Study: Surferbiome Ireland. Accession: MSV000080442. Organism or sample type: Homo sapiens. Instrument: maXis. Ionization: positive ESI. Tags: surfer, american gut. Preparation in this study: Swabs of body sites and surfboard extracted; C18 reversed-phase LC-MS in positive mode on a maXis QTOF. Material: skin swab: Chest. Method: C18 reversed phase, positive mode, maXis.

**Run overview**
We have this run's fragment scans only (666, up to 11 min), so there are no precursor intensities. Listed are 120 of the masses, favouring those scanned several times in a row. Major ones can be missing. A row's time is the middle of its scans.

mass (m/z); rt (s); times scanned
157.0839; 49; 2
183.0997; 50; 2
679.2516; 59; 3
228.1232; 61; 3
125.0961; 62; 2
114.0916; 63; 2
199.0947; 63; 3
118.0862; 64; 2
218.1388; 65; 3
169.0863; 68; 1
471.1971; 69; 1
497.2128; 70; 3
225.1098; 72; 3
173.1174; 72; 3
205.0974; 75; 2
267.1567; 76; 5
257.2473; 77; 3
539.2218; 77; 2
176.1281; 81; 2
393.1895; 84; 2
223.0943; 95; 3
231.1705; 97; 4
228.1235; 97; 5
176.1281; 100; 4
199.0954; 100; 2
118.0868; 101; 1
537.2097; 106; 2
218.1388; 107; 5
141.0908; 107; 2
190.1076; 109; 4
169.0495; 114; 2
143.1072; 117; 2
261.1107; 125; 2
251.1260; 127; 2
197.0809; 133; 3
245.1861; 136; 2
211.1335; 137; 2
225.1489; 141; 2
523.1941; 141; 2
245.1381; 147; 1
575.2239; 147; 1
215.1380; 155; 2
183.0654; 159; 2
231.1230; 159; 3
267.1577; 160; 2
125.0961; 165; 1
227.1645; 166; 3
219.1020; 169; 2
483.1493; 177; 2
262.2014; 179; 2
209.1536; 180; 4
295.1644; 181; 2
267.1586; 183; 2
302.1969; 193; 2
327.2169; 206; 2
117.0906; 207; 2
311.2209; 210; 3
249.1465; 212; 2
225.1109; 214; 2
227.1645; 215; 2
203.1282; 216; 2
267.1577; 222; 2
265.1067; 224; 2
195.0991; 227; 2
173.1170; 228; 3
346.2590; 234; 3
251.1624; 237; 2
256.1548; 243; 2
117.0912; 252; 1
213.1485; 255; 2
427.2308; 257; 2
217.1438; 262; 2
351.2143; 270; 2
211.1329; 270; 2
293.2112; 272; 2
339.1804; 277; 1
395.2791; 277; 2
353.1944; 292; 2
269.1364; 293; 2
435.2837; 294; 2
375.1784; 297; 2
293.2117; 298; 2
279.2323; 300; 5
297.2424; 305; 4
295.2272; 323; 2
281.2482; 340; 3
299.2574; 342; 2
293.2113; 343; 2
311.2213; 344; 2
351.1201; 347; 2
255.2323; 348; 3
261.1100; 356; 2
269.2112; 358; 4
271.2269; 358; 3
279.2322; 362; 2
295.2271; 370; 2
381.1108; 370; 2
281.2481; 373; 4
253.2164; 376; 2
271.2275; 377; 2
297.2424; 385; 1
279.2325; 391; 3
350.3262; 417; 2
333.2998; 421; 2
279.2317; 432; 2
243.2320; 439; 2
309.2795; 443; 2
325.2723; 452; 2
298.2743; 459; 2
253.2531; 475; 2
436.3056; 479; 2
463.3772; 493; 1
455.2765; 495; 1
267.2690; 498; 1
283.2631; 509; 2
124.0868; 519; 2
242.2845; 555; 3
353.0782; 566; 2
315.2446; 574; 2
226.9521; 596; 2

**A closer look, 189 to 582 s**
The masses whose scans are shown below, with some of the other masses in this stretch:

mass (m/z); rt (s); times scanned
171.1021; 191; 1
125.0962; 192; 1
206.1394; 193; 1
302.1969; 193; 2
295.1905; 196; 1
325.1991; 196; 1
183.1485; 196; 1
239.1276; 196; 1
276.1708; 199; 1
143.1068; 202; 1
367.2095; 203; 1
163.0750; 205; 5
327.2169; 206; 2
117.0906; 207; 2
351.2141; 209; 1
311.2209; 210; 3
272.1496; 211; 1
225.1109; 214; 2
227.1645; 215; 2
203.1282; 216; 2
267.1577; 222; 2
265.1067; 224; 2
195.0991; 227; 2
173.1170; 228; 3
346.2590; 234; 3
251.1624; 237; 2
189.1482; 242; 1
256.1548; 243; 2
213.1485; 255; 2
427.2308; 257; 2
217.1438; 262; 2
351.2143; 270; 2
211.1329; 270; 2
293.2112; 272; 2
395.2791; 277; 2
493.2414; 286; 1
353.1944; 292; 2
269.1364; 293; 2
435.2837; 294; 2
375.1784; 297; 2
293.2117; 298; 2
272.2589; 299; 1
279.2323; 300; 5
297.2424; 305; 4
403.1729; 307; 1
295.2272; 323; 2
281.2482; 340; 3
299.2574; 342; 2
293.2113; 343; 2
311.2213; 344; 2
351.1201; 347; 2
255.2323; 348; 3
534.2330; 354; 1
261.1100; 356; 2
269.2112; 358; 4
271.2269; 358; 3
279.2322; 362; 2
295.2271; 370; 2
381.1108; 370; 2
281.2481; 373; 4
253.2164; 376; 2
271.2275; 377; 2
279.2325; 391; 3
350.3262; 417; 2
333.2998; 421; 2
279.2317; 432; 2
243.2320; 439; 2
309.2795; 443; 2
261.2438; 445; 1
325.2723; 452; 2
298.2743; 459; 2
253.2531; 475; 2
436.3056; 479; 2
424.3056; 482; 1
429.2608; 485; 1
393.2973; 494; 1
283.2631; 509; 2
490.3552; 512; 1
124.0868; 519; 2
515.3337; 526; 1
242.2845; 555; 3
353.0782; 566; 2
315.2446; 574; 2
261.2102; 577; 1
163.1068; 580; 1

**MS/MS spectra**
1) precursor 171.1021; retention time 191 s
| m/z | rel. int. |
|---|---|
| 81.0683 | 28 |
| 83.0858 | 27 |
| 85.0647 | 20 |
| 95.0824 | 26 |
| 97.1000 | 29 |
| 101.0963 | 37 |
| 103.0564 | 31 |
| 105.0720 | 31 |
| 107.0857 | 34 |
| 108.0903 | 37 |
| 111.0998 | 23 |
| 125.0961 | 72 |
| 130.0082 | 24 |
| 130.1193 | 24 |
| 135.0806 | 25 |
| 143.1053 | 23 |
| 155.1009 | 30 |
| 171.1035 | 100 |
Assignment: Neutral losses: 2 H2O to 135.0806, CH2O2 to 125.0961, CH2O2 + H2O to 107.0857. Low-mass fragments fit 107.0857 C8H11+, 83.0858 C6H11+.

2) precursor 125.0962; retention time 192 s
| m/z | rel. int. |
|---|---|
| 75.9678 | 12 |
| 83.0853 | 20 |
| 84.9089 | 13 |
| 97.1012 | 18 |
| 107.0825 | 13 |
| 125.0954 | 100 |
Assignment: Neutral losses: CO to 97.1012, C2H2O to 83.0853. Ion C8H13O+, likely [M+H]+ of C8H12O; structure open. Likely class: Organooxygen compounds.
Possible structures for C8H12O [M+H]+ (probability): 5-methylhepta-1,5-dien-3-one, C=CC(=O)CC(C)=CC, p=0.09; 5-Methyl-3-methylene-5-hexen-2-one, C=C(C)CC(=C)C(C)=O, p=0.03; 5-methylhepta-3,6-dien-2-one, C=CC(C)C=CC(C)=O, p=0.03; other, p=0.85

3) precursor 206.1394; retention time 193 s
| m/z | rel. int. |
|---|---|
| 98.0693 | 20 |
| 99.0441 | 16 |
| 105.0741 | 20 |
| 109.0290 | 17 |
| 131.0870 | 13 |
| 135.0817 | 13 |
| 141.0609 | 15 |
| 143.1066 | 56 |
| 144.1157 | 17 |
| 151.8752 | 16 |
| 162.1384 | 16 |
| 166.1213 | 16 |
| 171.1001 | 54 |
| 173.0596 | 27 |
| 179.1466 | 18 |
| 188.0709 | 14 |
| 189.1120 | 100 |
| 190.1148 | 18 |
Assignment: Neutral losses: NH3 to 189.1120. Ion formula C9H20NO4+; adduct and structure open.

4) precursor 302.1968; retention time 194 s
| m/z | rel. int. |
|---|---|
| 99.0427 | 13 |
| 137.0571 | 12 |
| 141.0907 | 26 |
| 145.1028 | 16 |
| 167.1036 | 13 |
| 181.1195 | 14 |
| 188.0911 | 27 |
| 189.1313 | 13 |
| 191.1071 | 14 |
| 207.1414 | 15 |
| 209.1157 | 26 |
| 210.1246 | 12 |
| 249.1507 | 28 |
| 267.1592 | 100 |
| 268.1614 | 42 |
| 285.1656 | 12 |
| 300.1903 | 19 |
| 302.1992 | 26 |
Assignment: Neutral losses: H2O + NH3 to 267.1592. Ion formula C15H28NO5+; adduct and structure open.

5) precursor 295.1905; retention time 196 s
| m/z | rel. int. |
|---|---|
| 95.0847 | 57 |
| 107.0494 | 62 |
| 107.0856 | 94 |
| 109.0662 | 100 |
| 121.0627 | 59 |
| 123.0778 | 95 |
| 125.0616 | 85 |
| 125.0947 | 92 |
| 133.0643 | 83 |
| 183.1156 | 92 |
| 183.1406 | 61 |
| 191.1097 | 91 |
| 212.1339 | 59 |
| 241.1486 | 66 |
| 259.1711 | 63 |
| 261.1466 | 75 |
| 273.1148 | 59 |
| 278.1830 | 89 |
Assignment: Ion formula C17H27O4+; adduct and structure open. Some main peaks are unassigned, so the spectrum may be mixed.

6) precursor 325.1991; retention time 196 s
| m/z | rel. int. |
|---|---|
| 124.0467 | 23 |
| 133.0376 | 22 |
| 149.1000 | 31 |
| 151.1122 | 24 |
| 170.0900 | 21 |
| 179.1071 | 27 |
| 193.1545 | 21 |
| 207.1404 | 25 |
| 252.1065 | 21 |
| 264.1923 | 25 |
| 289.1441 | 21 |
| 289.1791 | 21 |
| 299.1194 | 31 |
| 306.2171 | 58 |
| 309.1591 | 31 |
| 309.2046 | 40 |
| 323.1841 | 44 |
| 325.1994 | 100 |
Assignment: Best ion formula, uncertain: C16H30NaO5+. Another ion of the same compound would help confirm this. Some main peaks are unassigned, so the spectrum may be mixed.

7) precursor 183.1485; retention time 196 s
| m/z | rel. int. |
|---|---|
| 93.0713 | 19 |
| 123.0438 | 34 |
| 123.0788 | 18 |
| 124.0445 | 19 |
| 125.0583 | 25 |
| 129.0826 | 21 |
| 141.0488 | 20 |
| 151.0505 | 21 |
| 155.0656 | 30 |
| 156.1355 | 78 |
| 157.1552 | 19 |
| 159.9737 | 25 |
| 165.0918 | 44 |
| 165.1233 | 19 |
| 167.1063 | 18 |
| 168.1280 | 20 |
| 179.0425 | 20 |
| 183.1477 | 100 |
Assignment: Best ion formula, uncertain: C10H19N2O+. The call may need more than this one scan. Some main peaks are unassigned, so the spectrum may be mixed.

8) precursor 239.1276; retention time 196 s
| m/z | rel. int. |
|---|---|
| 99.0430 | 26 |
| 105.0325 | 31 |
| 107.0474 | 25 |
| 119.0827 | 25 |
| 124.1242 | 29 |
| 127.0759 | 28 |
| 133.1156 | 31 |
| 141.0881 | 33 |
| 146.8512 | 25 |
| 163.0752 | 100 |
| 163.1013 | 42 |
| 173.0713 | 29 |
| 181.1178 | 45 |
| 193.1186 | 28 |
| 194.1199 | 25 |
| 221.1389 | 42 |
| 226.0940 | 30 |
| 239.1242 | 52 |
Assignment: Low-mass fragments fit 127.0759 C7H11O2+.

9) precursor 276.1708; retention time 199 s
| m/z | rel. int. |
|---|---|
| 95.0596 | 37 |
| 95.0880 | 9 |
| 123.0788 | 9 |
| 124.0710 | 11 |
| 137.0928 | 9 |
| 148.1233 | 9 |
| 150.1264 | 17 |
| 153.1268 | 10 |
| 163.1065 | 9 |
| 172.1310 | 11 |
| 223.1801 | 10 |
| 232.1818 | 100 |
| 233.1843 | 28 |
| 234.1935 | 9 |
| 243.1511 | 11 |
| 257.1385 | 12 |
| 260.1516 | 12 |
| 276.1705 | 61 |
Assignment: Ion formula C15H22N3O2+; adduct and structure open. A better scan would help confirm this.
Possible structures for C15H21N3O2 [M+H]+ (probability): CCCCCc1cccn1C(Cc1cnc[nH]1)C(=O)O (in silico), p=0.10; other, p=0.90

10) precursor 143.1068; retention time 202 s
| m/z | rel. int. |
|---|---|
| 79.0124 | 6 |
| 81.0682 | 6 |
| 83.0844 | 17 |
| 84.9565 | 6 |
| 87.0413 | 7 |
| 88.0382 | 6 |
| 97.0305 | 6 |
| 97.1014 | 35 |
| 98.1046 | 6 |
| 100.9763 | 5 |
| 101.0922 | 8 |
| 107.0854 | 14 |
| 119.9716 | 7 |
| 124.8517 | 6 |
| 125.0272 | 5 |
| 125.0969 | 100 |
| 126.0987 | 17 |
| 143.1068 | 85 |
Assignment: Neutral losses: H2O to 125.0969, 2 H2O to 107.0854, CH2O2 to 97.1014, C2H4O2 to 83.0844. Ion C8H15O2+, likely [M+H]+ of C8H14O2; structure open. A better scan would help confirm this.
Possible structures for C8H14O2 [M+H]+ (probability): gamma-Octanolactone, CCCCC1CCC(=O)O1, p=0.09; 3,6-Octanedione, CCC(=O)CCC(=O)CC, p=0.04; 6-methylheptane-2,5-dione, CC(=O)CCC(=O)C(C)C, p=0.03; 3-methylheptane-2,6-dione, CC(=O)CCC(C)C(C)=O, p=0.03; 2,5-Octanedione, CCCC(=O)CCC(C)=O, p=0.03; other, p=0.78

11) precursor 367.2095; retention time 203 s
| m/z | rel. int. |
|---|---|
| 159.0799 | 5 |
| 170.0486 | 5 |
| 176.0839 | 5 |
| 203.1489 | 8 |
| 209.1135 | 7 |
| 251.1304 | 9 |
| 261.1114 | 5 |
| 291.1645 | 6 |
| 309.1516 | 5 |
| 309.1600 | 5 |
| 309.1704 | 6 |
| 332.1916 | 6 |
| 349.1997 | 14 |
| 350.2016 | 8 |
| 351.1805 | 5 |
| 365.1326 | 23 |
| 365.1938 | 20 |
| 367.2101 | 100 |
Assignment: Neutral losses: H2O to 349.1997. Best ion formula, uncertain: C18H32NaO6+. A better scan would help confirm this.

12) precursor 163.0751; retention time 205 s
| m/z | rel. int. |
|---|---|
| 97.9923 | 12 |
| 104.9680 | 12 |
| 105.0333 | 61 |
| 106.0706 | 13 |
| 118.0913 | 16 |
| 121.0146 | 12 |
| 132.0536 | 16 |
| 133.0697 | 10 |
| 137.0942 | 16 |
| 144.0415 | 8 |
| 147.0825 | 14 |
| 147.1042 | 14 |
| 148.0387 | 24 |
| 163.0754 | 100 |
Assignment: Best ion formula, uncertain: C10H11O2+. A better scan would help confirm this.

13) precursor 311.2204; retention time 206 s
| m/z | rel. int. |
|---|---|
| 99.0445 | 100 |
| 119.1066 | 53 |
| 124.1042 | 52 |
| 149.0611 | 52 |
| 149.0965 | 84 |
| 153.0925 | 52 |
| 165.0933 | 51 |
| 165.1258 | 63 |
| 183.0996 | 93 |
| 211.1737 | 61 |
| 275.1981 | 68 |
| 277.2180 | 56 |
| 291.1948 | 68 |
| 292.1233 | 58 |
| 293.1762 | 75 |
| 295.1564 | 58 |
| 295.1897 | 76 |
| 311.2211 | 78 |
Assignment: Neutral losses: 2 H2O to 275.1981. Best ion formula, uncertain: C18H31O4+. A better scan would help confirm this. Some main peaks are unassigned, so the spectrum may be mixed.

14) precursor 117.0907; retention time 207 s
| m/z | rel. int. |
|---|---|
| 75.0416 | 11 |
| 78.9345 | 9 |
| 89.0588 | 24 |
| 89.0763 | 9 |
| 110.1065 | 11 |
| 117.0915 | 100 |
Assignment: Neutral losses: C2H4 to 89.0588. Ion formula C6H13O2+; adduct and structure open. A better scan would help confirm this.

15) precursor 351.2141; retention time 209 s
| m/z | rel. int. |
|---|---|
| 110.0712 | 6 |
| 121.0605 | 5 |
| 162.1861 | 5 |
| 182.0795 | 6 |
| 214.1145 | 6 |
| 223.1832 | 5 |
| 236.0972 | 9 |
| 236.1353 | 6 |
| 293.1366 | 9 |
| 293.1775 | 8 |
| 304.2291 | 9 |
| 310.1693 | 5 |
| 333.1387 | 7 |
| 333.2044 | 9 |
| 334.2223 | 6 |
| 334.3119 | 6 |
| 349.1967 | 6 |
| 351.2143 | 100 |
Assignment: Best ion formula, uncertain: C18H32NaO5+. Another ion of the same compound would help confirm this.

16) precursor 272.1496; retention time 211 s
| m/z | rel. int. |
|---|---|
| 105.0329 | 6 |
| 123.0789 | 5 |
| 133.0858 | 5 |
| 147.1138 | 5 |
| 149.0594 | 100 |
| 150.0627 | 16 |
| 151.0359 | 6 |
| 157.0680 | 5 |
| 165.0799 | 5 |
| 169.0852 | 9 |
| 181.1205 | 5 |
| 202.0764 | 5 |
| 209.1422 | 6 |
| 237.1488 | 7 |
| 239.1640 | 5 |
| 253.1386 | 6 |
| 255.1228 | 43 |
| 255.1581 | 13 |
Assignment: Neutral losses: NH3 to 255.1228. Best ion formula, uncertain: C13H22NO5+.

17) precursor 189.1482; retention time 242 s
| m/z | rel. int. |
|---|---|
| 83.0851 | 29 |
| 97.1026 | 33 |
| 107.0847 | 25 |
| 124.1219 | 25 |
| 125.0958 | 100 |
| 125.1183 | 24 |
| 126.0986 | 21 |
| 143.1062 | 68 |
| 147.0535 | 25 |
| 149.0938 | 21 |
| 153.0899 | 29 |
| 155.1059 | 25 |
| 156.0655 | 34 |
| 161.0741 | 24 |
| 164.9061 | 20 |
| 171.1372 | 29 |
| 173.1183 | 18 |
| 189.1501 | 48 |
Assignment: Neutral losses: H2O to 171.1372, C2H6O to 143.1062. Ion C10H21O3+, likely [M+H]+ of C10H20O3; structure open.
Possible structures for C10H20O3 [M+H]+ (probability): r-ethyl-3-hydroxyoctanoate, CCCCCC(O)CC(=O)OCC, p=0.17; ethyl 8-hydroxyoctanoate, CCOC(=O)CCCCCCCO, p=0.07; other, p=0.76

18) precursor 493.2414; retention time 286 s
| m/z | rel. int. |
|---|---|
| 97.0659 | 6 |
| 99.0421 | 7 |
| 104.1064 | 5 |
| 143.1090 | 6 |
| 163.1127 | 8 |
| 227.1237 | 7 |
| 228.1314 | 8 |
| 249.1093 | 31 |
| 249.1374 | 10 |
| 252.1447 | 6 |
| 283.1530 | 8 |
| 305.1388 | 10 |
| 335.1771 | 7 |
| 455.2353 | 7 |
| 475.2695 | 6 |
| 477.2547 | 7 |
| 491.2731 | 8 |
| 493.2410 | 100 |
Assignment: Low-mass fragments fit 163.1127 C11H15O+, 104.1064 C5H14NO+. Possible markers: 104.1064 (choline).

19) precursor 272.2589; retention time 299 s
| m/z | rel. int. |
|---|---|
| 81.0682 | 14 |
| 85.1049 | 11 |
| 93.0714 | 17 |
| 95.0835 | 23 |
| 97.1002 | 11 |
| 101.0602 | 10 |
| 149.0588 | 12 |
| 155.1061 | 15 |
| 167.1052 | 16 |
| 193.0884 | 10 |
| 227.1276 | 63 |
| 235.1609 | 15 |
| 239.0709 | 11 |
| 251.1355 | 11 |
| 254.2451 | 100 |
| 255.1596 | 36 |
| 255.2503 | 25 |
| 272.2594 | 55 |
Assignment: Ion formula C16H34NO2+; adduct and structure open. Some main peaks are unassigned, so the spectrum may be mixed.

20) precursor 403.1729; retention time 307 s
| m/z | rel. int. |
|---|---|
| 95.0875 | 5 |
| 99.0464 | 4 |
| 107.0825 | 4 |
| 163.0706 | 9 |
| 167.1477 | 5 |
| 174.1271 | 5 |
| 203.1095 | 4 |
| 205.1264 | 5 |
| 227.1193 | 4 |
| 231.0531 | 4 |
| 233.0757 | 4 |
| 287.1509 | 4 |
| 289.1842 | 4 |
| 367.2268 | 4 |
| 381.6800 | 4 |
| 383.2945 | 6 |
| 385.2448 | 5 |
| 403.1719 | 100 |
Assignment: Best ion formula, uncertain: C20H28NaO7+. Another ion of the same compound would help confirm this.

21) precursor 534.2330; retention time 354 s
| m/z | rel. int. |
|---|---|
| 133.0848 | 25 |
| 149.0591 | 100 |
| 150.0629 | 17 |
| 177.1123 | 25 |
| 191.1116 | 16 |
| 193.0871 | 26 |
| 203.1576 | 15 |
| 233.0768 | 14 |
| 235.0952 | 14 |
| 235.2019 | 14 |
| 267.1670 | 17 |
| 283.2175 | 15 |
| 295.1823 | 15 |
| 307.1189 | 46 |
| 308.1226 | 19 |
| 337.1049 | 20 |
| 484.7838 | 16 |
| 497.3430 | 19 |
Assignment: Ion formula C27H36NO10+; adduct and structure open. A better scan would help confirm this.

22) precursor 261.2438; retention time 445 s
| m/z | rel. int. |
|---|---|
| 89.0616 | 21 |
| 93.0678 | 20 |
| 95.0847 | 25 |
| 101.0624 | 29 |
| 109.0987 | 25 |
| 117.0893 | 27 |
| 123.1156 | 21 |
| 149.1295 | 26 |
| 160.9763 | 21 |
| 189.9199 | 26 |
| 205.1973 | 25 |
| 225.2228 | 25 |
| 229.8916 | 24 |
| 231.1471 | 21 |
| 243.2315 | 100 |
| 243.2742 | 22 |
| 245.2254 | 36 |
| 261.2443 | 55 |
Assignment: Neutral losses: H2O to 243.2315, 2 H2O to 225.2228. Best ion formula, uncertain: C15H33O3+. Another ion of the same compound would help confirm this. Some main peaks are unassigned, so the spectrum may be mixed.

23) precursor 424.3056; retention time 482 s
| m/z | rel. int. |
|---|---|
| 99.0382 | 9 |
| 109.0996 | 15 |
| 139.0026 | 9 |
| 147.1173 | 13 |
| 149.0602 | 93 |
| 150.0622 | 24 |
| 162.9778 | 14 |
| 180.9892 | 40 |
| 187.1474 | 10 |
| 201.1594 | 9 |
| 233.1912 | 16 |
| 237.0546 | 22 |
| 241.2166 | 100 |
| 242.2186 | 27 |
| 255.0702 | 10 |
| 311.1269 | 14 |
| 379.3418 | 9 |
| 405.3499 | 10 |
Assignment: Best ion formula, uncertain: C24H42NO5+.

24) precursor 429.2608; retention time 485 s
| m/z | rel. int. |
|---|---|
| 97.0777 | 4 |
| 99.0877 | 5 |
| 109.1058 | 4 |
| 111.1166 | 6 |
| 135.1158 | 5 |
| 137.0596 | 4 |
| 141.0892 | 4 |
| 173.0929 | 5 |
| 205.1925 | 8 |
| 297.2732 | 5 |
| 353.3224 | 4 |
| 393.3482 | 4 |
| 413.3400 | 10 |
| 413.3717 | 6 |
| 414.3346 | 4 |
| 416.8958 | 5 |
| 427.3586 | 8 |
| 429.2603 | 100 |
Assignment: Best ion formula, uncertain: C24H38NaO5+. Another ion of the same compound would help confirm this.

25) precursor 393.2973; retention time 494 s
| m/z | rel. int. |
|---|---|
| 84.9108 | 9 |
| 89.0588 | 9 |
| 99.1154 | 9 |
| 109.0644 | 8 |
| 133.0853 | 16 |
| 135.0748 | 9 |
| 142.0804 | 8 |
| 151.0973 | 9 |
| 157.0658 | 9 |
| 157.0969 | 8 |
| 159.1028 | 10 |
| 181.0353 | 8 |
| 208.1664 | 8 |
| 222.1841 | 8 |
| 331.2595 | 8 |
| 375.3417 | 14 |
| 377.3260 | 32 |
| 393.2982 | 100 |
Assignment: Best ion formula, uncertain: C22H42NaO4+. The call may need more than this one scan.

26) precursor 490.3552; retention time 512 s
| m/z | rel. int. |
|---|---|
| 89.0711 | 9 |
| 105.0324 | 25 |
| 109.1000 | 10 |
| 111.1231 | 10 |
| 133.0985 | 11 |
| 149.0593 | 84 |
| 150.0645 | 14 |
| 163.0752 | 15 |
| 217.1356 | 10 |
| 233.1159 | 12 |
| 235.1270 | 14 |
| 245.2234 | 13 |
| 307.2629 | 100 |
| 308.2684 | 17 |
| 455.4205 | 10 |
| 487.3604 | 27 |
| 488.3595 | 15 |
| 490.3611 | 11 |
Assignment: Best ion formula, uncertain: C29H48NO5+.

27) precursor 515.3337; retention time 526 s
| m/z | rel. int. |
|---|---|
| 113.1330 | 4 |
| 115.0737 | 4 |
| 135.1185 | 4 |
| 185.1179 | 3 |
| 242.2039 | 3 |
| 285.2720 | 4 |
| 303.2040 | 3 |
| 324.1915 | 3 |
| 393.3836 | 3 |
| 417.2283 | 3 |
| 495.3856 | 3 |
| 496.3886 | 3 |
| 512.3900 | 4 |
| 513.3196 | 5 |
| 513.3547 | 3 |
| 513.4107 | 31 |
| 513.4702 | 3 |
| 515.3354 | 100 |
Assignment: Low-mass fragments fit 113.1330 C8H17+.

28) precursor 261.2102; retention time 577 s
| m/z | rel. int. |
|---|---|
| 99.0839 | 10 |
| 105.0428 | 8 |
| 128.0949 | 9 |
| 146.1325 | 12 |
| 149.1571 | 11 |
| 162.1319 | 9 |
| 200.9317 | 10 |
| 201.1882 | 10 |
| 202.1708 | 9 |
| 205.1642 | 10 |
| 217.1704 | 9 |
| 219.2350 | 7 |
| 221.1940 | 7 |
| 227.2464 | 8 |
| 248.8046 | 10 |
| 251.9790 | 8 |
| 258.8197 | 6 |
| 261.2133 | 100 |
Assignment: Neutral losses: C2H4O2 to 201.1882.

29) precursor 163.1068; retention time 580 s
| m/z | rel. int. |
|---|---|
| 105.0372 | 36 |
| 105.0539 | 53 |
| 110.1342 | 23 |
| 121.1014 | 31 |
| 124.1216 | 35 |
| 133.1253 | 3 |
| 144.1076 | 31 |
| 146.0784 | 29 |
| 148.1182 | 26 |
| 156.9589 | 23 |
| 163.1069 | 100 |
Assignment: Low-mass fragments fit 105.0539 C4H9O3+.

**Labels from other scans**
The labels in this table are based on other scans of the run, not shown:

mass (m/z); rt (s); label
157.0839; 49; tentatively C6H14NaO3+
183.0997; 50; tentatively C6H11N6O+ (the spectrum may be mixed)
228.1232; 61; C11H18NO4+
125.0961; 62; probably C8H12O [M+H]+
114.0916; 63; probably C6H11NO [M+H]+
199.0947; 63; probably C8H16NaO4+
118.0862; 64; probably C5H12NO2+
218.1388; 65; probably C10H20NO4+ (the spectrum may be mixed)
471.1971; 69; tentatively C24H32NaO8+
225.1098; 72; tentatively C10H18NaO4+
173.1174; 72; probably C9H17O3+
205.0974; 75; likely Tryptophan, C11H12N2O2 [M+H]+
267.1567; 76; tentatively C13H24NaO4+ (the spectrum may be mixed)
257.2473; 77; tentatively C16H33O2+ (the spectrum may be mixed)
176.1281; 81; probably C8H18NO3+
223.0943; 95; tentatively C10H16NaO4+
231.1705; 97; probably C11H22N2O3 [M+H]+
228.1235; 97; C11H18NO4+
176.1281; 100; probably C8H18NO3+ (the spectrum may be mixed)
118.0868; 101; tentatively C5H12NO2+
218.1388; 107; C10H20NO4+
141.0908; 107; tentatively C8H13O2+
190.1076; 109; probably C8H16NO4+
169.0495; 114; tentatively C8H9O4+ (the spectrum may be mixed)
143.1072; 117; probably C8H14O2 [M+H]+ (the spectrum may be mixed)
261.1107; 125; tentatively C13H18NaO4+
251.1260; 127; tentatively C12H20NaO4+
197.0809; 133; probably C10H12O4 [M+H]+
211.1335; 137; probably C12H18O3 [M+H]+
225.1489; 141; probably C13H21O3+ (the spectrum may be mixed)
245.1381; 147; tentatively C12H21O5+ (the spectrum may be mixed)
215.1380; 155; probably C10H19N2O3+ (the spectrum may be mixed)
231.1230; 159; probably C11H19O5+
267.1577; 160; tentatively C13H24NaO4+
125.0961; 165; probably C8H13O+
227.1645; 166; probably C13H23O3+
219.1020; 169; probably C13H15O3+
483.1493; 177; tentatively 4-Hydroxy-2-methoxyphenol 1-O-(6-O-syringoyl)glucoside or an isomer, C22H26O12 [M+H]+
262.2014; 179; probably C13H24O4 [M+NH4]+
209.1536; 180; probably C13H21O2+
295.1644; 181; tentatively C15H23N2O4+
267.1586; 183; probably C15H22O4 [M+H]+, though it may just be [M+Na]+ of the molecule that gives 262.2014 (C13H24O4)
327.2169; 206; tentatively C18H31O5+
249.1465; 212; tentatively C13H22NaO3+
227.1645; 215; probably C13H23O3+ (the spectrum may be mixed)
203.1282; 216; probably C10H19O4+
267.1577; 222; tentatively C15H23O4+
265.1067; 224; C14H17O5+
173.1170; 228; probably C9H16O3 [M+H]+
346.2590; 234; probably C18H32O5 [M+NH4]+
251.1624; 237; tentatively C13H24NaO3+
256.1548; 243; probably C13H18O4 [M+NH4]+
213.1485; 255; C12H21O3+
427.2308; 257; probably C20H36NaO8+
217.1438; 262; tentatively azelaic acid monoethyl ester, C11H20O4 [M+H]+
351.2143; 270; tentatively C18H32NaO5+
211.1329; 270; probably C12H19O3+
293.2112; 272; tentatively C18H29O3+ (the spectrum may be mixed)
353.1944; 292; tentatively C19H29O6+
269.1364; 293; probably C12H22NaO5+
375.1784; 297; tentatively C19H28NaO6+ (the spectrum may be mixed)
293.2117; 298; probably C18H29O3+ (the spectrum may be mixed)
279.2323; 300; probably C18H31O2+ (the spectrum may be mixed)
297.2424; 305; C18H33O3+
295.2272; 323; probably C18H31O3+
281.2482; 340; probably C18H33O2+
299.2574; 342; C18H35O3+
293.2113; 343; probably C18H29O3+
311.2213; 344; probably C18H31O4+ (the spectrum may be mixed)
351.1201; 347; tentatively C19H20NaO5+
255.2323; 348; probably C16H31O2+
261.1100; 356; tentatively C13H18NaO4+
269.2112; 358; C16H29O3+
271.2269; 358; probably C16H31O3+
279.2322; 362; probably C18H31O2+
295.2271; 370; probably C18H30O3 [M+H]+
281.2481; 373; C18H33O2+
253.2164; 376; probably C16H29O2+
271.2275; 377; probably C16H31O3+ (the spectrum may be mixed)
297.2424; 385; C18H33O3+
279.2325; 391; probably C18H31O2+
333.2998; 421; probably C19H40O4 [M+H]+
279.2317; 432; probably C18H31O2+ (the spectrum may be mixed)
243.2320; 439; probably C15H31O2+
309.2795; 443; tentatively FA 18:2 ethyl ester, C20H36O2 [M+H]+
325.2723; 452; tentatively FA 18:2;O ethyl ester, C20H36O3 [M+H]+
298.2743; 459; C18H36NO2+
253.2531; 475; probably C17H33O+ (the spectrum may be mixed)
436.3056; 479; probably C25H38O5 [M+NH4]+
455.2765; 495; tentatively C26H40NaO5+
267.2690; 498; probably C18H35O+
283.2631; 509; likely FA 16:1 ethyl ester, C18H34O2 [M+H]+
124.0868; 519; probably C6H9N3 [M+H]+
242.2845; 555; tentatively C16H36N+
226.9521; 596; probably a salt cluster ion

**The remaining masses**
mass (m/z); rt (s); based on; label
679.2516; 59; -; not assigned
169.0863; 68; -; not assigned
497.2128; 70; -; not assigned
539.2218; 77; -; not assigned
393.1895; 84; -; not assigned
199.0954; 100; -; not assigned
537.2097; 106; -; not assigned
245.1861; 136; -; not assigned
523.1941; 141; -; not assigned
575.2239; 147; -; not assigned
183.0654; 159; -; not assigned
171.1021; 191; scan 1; not assigned
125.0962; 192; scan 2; probably C8H12O [M+H]+
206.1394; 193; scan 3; probably C9H20NO4+
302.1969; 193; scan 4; probably C15H28NO5+
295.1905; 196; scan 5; probably C17H27O4+ (the spectrum may be mixed)
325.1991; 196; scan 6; tentatively C16H30NaO5+ (the spectrum may be mixed)
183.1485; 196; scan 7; tentatively C10H19N2O+ (the spectrum may be mixed)
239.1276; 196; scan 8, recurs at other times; not assigned (perhaps background, or a peak's tail)
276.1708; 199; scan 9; probably C15H22N3O2+
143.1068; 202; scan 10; probably C8H14O2 [M+H]+
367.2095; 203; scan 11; tentatively C18H32NaO6+
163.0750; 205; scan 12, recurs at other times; tentatively C10H11O2+ (perhaps background, or a peak's tail)
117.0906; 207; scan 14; probably C6H13O2+
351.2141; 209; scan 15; tentatively C18H32NaO5+
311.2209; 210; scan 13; tentatively C18H31O4+ (the spectrum may be mixed)
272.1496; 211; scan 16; tentatively C13H22NO5+
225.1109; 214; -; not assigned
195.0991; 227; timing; probably [M+Na]+ of the molecule that gives 173.1170 (C9H16O3)
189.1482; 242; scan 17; probably C10H20O3 [M+H]+
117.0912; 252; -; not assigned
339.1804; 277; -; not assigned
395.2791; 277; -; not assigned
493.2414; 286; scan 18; not assigned
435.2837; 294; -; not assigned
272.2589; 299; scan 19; probably C16H34NO2+ (the spectrum may be mixed)
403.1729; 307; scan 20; tentatively C20H28NaO7+
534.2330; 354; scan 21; probably C27H36NO10+
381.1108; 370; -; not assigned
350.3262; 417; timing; probably [M+NH4]+ of the molecule that gives 333.2998 (C19H40O4)
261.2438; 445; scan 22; tentatively C15H33O3+ (the spectrum may be mixed)
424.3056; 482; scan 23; tentatively C24H42NO5+
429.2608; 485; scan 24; tentatively C24H38NaO5+
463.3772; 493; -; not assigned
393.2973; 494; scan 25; tentatively C22H42NaO4+
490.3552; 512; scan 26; tentatively C29H48NO5+
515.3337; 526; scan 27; not assigned
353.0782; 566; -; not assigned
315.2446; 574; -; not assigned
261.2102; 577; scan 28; not assigned
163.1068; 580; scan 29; not assigned

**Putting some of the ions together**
- At 228 s, 2 masses probably come from one molecule, C9H16O3: 173.1170 [M+H]+ and 195.0991 [M+Na]+.
- At 421 s, 2 masses probably come from one molecule, C19H40O4: 333.2998 [M+H]+ and 350.3262 [M+NH4]+.